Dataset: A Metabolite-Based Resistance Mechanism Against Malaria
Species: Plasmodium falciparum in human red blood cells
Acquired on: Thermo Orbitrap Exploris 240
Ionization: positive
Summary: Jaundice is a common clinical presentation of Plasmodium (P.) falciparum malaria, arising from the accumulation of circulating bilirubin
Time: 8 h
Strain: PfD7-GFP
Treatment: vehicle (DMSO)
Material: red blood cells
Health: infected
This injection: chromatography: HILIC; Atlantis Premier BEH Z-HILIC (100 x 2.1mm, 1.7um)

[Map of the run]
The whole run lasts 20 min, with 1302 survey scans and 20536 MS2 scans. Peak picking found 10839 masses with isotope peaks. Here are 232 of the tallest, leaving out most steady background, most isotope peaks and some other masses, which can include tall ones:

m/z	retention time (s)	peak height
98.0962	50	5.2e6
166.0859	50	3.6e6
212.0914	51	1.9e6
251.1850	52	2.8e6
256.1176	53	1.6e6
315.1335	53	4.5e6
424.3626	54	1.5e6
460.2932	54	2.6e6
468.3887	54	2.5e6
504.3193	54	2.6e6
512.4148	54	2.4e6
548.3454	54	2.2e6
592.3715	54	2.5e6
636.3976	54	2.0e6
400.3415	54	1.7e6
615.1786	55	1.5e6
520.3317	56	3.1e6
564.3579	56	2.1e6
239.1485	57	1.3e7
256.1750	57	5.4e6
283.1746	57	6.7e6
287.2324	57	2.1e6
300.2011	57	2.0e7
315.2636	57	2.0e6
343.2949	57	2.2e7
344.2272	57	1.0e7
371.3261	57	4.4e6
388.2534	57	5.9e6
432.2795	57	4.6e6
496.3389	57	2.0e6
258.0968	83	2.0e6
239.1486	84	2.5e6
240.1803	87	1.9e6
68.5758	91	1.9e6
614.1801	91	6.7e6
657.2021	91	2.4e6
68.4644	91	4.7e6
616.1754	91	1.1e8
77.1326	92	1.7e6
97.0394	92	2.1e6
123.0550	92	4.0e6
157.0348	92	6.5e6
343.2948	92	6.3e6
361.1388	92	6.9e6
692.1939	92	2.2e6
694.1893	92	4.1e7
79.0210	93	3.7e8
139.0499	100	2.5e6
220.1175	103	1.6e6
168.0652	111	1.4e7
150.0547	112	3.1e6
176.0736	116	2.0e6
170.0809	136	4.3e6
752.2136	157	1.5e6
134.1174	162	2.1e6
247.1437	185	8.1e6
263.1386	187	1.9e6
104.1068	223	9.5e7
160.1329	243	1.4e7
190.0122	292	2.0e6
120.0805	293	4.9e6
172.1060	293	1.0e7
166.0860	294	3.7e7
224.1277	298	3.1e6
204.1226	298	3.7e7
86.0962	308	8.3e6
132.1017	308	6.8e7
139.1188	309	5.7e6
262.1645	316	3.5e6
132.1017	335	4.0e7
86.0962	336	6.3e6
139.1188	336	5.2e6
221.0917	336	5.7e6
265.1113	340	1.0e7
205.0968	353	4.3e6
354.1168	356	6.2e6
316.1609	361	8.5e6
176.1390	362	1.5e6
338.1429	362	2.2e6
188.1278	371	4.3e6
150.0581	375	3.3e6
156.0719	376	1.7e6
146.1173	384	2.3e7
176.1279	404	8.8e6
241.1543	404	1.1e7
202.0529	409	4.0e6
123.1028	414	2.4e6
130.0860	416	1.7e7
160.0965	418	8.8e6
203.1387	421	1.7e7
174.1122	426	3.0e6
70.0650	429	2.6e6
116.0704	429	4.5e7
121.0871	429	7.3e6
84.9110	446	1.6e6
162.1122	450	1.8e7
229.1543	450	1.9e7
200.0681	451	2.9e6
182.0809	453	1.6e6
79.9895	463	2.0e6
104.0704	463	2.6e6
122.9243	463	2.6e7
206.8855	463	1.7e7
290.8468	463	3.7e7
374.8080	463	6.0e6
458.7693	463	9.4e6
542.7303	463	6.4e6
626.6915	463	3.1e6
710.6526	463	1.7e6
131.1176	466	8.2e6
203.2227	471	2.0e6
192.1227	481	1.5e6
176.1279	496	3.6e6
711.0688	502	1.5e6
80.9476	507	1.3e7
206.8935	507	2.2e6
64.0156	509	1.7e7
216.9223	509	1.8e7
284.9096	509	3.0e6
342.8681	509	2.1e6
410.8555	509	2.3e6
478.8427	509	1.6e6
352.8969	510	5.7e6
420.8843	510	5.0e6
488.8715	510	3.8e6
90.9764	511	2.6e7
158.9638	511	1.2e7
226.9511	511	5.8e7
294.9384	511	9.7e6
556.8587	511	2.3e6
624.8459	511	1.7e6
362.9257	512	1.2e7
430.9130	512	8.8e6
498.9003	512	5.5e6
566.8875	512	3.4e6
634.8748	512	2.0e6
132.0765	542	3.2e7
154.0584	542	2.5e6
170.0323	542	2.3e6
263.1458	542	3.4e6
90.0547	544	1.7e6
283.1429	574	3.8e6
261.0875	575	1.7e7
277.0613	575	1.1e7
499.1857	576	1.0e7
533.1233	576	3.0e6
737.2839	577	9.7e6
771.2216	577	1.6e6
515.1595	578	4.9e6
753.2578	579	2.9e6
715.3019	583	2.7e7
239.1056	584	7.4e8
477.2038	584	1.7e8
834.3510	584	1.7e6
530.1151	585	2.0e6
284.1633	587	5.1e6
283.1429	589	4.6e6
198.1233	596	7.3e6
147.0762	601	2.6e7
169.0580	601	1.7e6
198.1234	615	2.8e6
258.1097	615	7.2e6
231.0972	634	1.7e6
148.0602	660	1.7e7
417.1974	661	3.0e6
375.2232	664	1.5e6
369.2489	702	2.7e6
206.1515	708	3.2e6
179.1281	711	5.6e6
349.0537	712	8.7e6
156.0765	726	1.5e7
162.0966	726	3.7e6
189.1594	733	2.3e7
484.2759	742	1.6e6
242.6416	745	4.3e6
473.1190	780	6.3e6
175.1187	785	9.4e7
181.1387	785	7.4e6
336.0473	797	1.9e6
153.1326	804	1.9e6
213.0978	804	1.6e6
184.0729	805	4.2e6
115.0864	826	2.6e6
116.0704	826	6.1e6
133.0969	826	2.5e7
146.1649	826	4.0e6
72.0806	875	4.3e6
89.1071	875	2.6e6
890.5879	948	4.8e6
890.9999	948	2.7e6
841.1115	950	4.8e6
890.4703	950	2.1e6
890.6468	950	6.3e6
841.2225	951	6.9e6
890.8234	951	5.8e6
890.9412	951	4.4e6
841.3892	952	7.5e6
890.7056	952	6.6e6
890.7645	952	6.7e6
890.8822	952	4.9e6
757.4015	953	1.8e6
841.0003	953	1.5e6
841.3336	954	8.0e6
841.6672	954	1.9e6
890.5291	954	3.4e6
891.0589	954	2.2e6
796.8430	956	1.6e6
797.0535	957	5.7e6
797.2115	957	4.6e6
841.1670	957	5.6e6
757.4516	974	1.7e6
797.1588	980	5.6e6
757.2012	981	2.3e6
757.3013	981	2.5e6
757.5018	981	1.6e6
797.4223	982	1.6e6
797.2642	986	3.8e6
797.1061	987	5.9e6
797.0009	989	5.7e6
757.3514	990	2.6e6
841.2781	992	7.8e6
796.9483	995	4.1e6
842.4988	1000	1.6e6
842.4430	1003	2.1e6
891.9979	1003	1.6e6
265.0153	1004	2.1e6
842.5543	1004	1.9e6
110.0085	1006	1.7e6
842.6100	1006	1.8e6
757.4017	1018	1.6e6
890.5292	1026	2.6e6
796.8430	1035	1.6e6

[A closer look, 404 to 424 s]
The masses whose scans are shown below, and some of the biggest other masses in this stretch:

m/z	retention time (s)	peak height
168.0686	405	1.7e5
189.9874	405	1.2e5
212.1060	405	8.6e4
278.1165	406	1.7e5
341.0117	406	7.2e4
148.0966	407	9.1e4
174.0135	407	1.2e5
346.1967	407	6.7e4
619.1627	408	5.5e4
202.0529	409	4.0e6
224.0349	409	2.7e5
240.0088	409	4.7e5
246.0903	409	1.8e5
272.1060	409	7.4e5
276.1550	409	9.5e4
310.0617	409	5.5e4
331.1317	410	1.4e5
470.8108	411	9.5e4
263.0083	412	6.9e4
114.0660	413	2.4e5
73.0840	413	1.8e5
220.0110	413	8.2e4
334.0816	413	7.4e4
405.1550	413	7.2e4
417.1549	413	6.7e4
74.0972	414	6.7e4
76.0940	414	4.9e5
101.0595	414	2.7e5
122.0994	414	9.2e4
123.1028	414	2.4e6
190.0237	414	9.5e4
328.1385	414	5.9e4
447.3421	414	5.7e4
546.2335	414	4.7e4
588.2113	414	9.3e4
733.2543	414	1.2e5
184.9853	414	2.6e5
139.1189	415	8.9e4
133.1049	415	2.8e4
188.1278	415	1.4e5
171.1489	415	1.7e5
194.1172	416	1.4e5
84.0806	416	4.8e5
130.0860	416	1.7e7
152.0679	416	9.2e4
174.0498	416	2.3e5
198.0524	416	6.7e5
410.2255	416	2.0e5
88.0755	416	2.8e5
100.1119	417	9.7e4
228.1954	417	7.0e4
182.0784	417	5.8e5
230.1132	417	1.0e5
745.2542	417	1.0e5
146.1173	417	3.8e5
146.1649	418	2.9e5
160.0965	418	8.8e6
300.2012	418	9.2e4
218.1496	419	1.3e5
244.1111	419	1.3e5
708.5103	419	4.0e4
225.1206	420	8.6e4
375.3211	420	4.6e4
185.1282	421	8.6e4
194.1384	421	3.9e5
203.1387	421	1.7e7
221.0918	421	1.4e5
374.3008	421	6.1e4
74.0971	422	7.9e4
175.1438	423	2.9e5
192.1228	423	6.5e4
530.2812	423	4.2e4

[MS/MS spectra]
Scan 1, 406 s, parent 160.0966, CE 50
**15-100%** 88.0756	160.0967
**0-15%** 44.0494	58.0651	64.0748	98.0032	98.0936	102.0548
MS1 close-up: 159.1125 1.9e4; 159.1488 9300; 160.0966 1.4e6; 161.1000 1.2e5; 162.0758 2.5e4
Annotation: Likely Betonicine, C[N+]1(C)CC(O)CC1C(=O)[O-] (C7H13NO3, [M+H]+).
Peak formulas, by exact mass: m/z 44.0494 C2H6N+; m/z 58.0651 C3H8N+ dimethyliminium; m/z 88.0756 C4H10NO+ loss of C3H4O2; m/z 102.0548 C4H8NO2+ loss of C3H6O; m/z 160.0967 precursor
Possible structures (probability): Betonicine, C[N+]1(C)CC(O)CC1C(=O)[O-] as [M+H]+, p=86%; 4-methyl-1,4-oxazepane-6-carboxylic acid, CN1CCOCC(C(=O)O)C1 as [M+H]+, p=5%; 4-hydroxy-1,1-dimethyl-3-pyrrolidin-1-iumcarboxylic acid, C[N+]1(C)CC(O)C(C(=O)O)C1 as [M]+, p=4%; other, p=5%

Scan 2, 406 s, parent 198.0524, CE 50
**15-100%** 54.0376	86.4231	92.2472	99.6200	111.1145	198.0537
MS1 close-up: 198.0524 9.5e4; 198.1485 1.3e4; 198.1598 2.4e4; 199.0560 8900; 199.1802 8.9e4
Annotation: Elutes with scan 1, and the two masses fit one molecule, C7H13NO3, as [M+H]+ there and [M+K]+ here. So this ion is probably C7H13KNO3+.

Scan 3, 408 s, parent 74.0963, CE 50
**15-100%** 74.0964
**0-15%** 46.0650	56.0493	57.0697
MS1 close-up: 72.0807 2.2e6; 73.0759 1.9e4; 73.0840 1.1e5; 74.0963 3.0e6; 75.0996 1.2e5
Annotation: Composition C4H12N+; not identified further. Likely class: Organonitrogen compounds.
Peak formulas, by exact mass: m/z 46.0650 C2H8N+ loss of C2H4; m/z 57.0697 C4H9+ loss of NH3; m/z 74.0964 precursor

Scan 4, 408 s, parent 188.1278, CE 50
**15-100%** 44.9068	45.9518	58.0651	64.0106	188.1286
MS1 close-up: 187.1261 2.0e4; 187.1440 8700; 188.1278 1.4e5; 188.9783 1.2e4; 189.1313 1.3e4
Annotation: Ion formula probably C9H18NO3+.

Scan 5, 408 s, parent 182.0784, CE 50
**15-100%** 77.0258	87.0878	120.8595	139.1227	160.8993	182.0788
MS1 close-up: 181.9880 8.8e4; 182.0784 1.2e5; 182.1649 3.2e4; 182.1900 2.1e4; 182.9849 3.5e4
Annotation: Comes out with scan 1, and together they fit one molecule, C7H13NO3, as [M+H]+ there and [M+Na]+ here. That would make the ion C7H13NNaO3+.

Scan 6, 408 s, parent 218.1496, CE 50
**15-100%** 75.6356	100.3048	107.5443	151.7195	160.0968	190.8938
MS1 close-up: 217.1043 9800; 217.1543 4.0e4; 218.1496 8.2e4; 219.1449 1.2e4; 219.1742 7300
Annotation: Ion formula probably C9H20N3O3+. This scan alone may not settle the call. Much of the strong signal is not assigned to this ion.

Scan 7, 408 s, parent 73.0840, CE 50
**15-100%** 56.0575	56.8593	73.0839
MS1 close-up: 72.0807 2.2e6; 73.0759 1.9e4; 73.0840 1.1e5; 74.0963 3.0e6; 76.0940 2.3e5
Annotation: Composition C4H10N+; not identified further. What was isolated is the M+1 isotope of that ion.

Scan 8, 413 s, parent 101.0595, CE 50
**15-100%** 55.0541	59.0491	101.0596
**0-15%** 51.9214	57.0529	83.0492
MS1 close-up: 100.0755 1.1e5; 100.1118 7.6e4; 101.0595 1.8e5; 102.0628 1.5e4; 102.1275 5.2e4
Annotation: C5H9O2+; most likely C5H8O2 as [M+H]+. No structure assigned.
Peak formulas, by exact mass: m/z 55.0541 C4H7+ loss of CH2O2; m/z 59.0491 C3H7O+ loss of C2H2O; m/z 83.0492 C5H7O+ loss of H2O; m/z 101.0596 precursor
Possible structures for C5H8O2 [M+H]+ (probability): 5-valerolactone, O=C1CCCCO1, p=44%; Gamma-Valerolactone, CC1CCC(=O)O1, p=5%; other, p=51%

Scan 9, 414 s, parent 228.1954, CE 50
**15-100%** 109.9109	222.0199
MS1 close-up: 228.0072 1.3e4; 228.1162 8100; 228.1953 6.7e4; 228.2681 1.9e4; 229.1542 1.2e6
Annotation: Composition C13H26NO2+; not identified further. This scan alone may not settle the call.

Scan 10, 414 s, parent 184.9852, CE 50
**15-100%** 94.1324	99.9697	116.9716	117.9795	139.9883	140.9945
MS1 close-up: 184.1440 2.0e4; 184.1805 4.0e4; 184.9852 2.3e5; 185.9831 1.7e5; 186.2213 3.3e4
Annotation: Likely inorganic or metal-containing ion.

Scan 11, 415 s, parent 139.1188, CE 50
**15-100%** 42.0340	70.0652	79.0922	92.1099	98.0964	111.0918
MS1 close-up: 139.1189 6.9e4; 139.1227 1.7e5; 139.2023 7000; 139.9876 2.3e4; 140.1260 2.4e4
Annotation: Formula: undetermined. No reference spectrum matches. The spectrum may be mixed.

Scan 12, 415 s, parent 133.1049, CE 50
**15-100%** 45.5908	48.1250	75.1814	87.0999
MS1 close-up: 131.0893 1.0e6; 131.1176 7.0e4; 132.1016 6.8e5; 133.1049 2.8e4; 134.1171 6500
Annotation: Ion formula probably C6H14NO2+. What was isolated is the M+1 isotope of that ion.

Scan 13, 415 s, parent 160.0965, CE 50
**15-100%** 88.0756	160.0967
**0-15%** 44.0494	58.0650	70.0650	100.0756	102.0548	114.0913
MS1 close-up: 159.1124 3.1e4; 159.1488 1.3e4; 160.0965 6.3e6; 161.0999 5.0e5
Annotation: Composition C7H14NO3+; not identified further.
Peak formulas, by exact mass: m/z 44.0494 C2H6N+; m/z 58.0650 C3H8N+; m/z 88.0756 C4H10NO+ loss of C3H4O2; m/z 100.0756 C5H10NO+ loss of C2H4O2; m/z 102.0548 C4H8NO2+ loss of C3H6O; m/z 160.0967 precursor

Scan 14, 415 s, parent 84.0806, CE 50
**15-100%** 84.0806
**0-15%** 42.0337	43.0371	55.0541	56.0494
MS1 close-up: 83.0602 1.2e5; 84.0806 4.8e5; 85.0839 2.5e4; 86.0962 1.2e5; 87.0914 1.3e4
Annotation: Composition C5H10N+; not identified further.
Peak formulas, by exact mass: m/z 42.0337 C2H4N+ loss of C3H6; m/z 55.0541 C4H7+ loss of CH3N; m/z 56.0494 C3H6N+ loss of C2H4; m/z 84.0806 precursor

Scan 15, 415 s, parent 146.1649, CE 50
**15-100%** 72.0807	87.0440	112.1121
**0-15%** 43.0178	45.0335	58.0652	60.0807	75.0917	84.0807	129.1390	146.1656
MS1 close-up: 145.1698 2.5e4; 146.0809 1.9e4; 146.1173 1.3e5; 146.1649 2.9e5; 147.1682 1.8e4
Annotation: [M+H]+ of spermidine (C7H19N3); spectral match. NCCCCNCCCN. Belongs to Organic nitrogen compounds / Organonitrogen compounds.
Peak formulas, by exact mass: m/z 58.0652 C3H8N+ loss of C4H12N2; m/z 72.0807 C4H10N+ from *CCCCN; m/z 75.0917 C3H11N2+ loss of C4H9N; m/z 129.1390 C7H17N2+ loss of NH3; m/z 146.1656 precursor

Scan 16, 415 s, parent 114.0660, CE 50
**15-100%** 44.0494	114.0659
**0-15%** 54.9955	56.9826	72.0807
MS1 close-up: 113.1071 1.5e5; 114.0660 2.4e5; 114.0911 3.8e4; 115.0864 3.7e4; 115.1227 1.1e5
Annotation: C4H8N3O+; most likely C4H7N3O as [M+H]+. No structure assigned.
Peak formulas, by exact mass: m/z 44.0494 C2H6N+ loss of C2H2N2O; m/z 114.0659 precursor
Possible structures for C4H7N3O [M+H]+ (probability): Creatinine, CN1CC(=O)NC1=N, p=30%; other, p=70%

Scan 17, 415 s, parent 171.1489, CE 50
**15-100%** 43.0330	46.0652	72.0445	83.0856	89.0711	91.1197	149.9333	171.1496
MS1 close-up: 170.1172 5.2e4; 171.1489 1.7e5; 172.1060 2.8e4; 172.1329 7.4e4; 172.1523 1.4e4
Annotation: Likely 3-Cyclohexyl-1,1-dimethylurea, CN(C)C(=O)NC1CCCCC1 (C9H18N2O, [M+H]+). Likely class: Organic carbonic acids and derivatives.
Peak formulas, by exact mass: m/z 46.0652 C2H8N+; m/z 72.0445 C3H6NO+ loss of C6H13N; m/z 83.0856 C6H11+ from *C1CCCCC1; m/z 89.0711 C3H9N2O+ loss of C6H10; m/z 171.1496 precursor
Possible structures for C9H18N2O [M+H]+ (probability): 3-Cyclohexyl-1,1-dimethylurea, CN(C)C(=O)NC1CCCCC1, p=88%; other, p=12%

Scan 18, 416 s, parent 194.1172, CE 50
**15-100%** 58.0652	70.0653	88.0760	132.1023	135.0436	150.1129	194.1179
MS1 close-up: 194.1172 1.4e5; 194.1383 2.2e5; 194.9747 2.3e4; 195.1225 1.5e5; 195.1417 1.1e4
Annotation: Mass differences fit C3H9N to 135.0436. Fragments with one fitting formula: 132.1023 C6H14NO2+, 88.0760 C4H10NO+, 70.0653 C4H8N+, 58.0652 C3H8N+. Formula: undetermined. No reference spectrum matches. The spectrum may be mixed.

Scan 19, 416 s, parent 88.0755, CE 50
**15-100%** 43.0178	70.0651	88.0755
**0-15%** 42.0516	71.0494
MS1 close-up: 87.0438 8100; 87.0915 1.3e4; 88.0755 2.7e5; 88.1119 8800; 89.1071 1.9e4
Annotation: C4H10NO+; most likely C4H9NO as [M+H]+. No structure assigned.
Peak formulas, by exact mass: m/z 43.0178 C2H3O+ loss of C2H7N; m/z 70.0651 C4H8N+ loss of H2O; m/z 71.0494 C4H7O+ loss of NH3; m/z 88.0755 precursor
Possible structures for C4H9NO [M+H]+ (probability): 3-aminobutan-2-one, CC(=O)C(C)N, p=12%; 4-iminobutan-2-ol, CC(O)CC=N, p=3%; other, p=85%

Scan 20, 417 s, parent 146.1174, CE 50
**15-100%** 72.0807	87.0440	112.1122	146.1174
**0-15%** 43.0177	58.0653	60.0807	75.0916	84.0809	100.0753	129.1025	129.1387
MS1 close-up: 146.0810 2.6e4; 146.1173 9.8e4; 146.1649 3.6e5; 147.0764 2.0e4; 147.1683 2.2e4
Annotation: Composition C7H16NO2+; not identified further.
Peak formulas, by exact mass: m/z 43.0177 C2H3O+; m/z 58.0653 C3H8N+ loss of C4H8O2; m/z 60.0807 C3H10N+ loss of C4H6O2; m/z 72.0807 C4H10N+ loss of C3H6O2; m/z 84.0809 C5H10N+ loss of C2H6O2; m/z 87.0440 C4H7O2+ loss of C3H9N; m/z 100.0753 C5H10NO+ loss of C2H6O; m/z 146.1174 precursor

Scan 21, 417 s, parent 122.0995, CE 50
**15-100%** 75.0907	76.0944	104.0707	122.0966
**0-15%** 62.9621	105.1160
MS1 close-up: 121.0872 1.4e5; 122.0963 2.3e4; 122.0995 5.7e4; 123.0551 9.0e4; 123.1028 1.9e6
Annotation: Mass differences fit CH2O2 to 76.0944. Formula: undetermined. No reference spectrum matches.

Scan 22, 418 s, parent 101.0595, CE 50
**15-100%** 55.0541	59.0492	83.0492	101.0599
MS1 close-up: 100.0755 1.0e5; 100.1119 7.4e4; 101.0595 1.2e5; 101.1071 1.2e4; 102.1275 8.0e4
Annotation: C5H9O2+; most likely C5H8O2 as [M+H]+. No structure assigned. Likely class: Lactones.
Peak formulas, by exact mass: m/z 55.0541 C4H7+ loss of CH2O2; m/z 59.0492 C3H7O+ loss of C2H2O; m/z 83.0492 C5H7O+ loss of H2O; m/z 101.0599 precursor
Possible structures for C5H8O2 [M+H]+ (probability): 5-valerolactone, O=C1CCCCO1, p=47%; pent-2-enoic acid, CCC=CC(=O)O, p=9%; 4-ethyloxetan-2-one, CCC1CC(=O)O1, p=5%; other, p=39%

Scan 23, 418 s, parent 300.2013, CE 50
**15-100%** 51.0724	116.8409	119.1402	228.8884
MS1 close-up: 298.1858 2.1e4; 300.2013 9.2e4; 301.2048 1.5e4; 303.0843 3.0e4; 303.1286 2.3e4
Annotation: Ion formula probably C12H30NO7+. Another ion of the same compound would help confirm this. Much of the strong signal is not assigned to this ion.

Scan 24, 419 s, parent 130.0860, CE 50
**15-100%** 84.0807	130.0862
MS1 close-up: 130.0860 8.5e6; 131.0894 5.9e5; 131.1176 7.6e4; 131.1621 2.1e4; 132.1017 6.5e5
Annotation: Tentatively Pipecolic acid, O=C(O)C1CCCCN1 (C6H11NO2, [M+H]+). Likely class: Carboxylic acids and derivatives.
Peak formulas, by exact mass: m/z 84.0807 C5H10N+ loss of CH2O2; m/z 130.0862 precursor
Possible structures for C6H11NO2 [M+H]+ (probability): Pipecolic acid, O=C(O)C1CCCCN1, p=67%; other, p=33%

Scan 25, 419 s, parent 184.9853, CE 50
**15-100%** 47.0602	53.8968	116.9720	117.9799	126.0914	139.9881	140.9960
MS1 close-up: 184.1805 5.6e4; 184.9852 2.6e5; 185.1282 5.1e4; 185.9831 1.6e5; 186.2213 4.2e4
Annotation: Likely inorganic or metal-containing ion. This scan alone may not settle the call.

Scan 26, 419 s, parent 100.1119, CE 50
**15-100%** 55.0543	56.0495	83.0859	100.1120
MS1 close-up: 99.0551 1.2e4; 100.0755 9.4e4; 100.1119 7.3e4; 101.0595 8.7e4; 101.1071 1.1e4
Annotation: Tentatively Cyclohexylamine, NC1CCCCC1 (C6H13N, [M+H]+). Likely class: Organonitrogen compounds. The spectrum may be mixed.
Peak formulas, by exact mass: m/z 55.0543 C4H7+ loss of C2H7N; m/z 56.0495 C3H6N+ loss of C3H8; m/z 83.0859 C6H11+ loss of NH3; m/z 100.1120 precursor
Possible structures for C6H13N [M+H]+ (probability): Cyclohexylamine, NC1CCCCC1, p=59%; other, p=41%

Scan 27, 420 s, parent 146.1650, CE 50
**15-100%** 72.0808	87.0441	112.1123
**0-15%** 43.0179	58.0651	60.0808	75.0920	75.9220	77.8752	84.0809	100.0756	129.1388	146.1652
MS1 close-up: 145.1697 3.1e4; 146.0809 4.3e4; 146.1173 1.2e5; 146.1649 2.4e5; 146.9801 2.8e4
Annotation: Likely spermidine, NCCCCNCCCN (C7H19N3, [M+H]+). Likely class: Organonitrogen compounds.
Peak formulas, by exact mass: m/z 58.0651 C3H8N+ loss of C4H12N2; m/z 60.0808 C3H10N+ loss of C4H10N2; m/z 72.0808 C4H10N+ from *CCCCN; m/z 75.0920 C3H11N2+ loss of C4H9N; m/z 129.1388 C7H17N2+ loss of NH3; m/z 146.1652 precursor
Possible structures for C7H19N3 [M+H]+ (probability): spermidine, NCCCCNCCCN, p=89%; other, p=11%

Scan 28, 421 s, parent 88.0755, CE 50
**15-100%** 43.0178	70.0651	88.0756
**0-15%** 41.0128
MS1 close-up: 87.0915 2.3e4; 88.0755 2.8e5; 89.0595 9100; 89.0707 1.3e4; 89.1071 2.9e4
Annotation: C4H10NO+; most likely C4H9NO as [M+H]+. No structure assigned.
Peak formulas, by exact mass: m/z 43.0178 C2H3O+ loss of C2H7N; m/z 70.0651 C4H8N+ loss of H2O; m/z 88.0756 precursor
Possible structures for C4H9NO [M+H]+ (probability): 2-(1-Aziridinyl)ethanol, OCCN1CC1, p=9%; 1-(methylamino)prop-2-en-1-ol, C=CC(O)NC, p=3%; other, p=88%

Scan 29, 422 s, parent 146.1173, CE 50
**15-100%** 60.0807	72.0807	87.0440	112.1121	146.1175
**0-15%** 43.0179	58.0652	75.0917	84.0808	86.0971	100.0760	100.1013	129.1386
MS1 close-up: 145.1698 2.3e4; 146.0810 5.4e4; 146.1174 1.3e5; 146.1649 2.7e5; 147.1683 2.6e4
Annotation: Composition C7H16NO2+; not identified further.
Peak formulas, by exact mass: m/z 43.0179 C2H3O+; m/z 58.0652 C3H8N+ loss of C4H8O2; m/z 60.0807 C3H10N+ loss of C4H6O2; m/z 72.0807 C4H10N+ loss of C3H6O2; m/z 84.0808 C5H10N+ loss of C2H6O2; m/z 86.0971 C5H12N+ loss of C2H4O2; m/z 87.0440 C4H7O2+ loss of C3H9N; m/z 100.0760 C5H10NO+ loss of C2H6O; m/z 146.1175 precursor

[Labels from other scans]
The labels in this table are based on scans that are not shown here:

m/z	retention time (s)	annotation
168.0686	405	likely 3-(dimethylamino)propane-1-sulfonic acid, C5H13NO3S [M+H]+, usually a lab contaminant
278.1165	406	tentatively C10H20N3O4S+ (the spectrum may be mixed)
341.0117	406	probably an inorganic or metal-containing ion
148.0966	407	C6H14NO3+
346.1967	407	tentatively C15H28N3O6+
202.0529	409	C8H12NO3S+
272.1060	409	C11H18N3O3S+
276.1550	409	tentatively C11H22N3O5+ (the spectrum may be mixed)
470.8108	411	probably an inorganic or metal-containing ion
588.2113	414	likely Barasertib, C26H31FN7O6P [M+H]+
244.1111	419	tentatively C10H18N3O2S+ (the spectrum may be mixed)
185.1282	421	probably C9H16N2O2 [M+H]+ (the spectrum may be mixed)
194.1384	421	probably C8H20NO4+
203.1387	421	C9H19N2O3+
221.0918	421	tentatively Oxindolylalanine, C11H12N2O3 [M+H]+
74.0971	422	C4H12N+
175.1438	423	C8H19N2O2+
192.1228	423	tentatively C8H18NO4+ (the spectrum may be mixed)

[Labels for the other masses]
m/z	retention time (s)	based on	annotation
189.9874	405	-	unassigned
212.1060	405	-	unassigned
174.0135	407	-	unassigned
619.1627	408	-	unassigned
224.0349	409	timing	probably [M+Na]+ of the molecule that gives 202.0529 (C8H11NO3S)
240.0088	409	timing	probably [M+K]+ of the molecule that gives 202.0529 (C8H11NO3S)
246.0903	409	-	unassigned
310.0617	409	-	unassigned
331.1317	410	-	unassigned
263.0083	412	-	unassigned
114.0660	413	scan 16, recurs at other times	probably C4H7N3O [M+H]+ (perhaps background, or a peak's tail)
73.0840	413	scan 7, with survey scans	probably an isotope peak of 72.0806
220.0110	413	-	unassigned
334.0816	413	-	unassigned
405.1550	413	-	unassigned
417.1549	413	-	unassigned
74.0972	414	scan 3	C4H12N+
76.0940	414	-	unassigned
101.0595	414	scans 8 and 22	probably C5H8O2 [M+H]+
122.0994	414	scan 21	unassigned
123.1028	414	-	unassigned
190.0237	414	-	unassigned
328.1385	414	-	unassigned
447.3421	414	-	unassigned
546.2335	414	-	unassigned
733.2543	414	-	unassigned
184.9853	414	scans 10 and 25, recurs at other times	probably an inorganic or metal-containing ion (perhaps background, or a peak's tail)
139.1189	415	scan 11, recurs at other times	unassigned (perhaps background, or a peak's tail)
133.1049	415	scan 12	perhaps an isotope peak of C6H14NO2+
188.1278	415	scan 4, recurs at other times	tentatively C9H18NO3+ (perhaps background, or a peak's tail)
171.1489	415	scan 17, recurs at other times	likely 3-Cyclohexyl-1,1-dimethylurea, C9H18N2O [M+H]+ (perhaps background, or a peak's tail)
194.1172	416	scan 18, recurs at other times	unassigned (perhaps background, or a peak's tail)
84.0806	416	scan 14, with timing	C5H10N+, probably an in-source fragment of the molecule that gives 130.0860 (tentatively Pipecolic acid)
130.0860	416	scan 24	tentatively Pipecolic acid, C6H11NO2 [M+H]+
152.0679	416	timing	probably [M+Na]+ of the molecule that gives 130.0860 (tentatively Pipecolic acid)
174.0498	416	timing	probably [M+2Na-H]+ of the molecule that gives 130.0860 (tentatively Pipecolic acid)
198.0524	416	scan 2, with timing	probably [M+K]+ of the molecule that gives 160.0965 (likely Betonicine)
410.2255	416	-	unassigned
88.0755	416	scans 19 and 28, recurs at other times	probably C4H9NO [M+H]+ (perhaps background, or a peak's tail)
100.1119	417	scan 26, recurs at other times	tentatively Cyclohexylamine, C6H13N [M+H]+ (the spectrum may be mixed), usually a lab contaminant (perhaps background, or a peak's tail)
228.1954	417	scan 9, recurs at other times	probably C13H26NO2+ (perhaps background, or a peak's tail)
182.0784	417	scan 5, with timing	probably [M+Na]+ of the molecule that gives 160.0965 (likely Betonicine)
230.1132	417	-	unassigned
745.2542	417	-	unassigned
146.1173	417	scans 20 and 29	C7H16NO2+
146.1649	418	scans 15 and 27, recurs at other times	putatively spermidine, C7H19N3 [M+H]+ (perhaps background, or a peak's tail)
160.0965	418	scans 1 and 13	likely Betonicine, C7H13NO3 [M+H]+
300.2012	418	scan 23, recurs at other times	tentatively C12H30NO7+ (the spectrum may be mixed) (perhaps background, or a peak's tail)
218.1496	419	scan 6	tentatively C9H20N3O3+ (the spectrum may be mixed)
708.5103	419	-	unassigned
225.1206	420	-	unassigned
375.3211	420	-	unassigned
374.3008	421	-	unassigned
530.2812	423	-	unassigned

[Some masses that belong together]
- At 409 s, 3 masses probably come from one molecule, C8H11NO3S: 202.0529 [M+H]+, 224.0349 [M+Na]+ and 240.0088 [M+K]+.
- At 416 s, 4 masses probably come from one molecule, tentatively Pipecolic acid (C6H11NO2): 130.0860 [M+H]+, 152.0679 [M+Na]+, 174.0498 [M+2Na-H]+ and 84.0806 fragment.
- At 418 s, 3 masses probably come from one molecule, likely Betonicine (C7H13NO3): 160.0965 [M+H]+, 182.0784 [M+Na]+ and 198.0524 [M+K]+.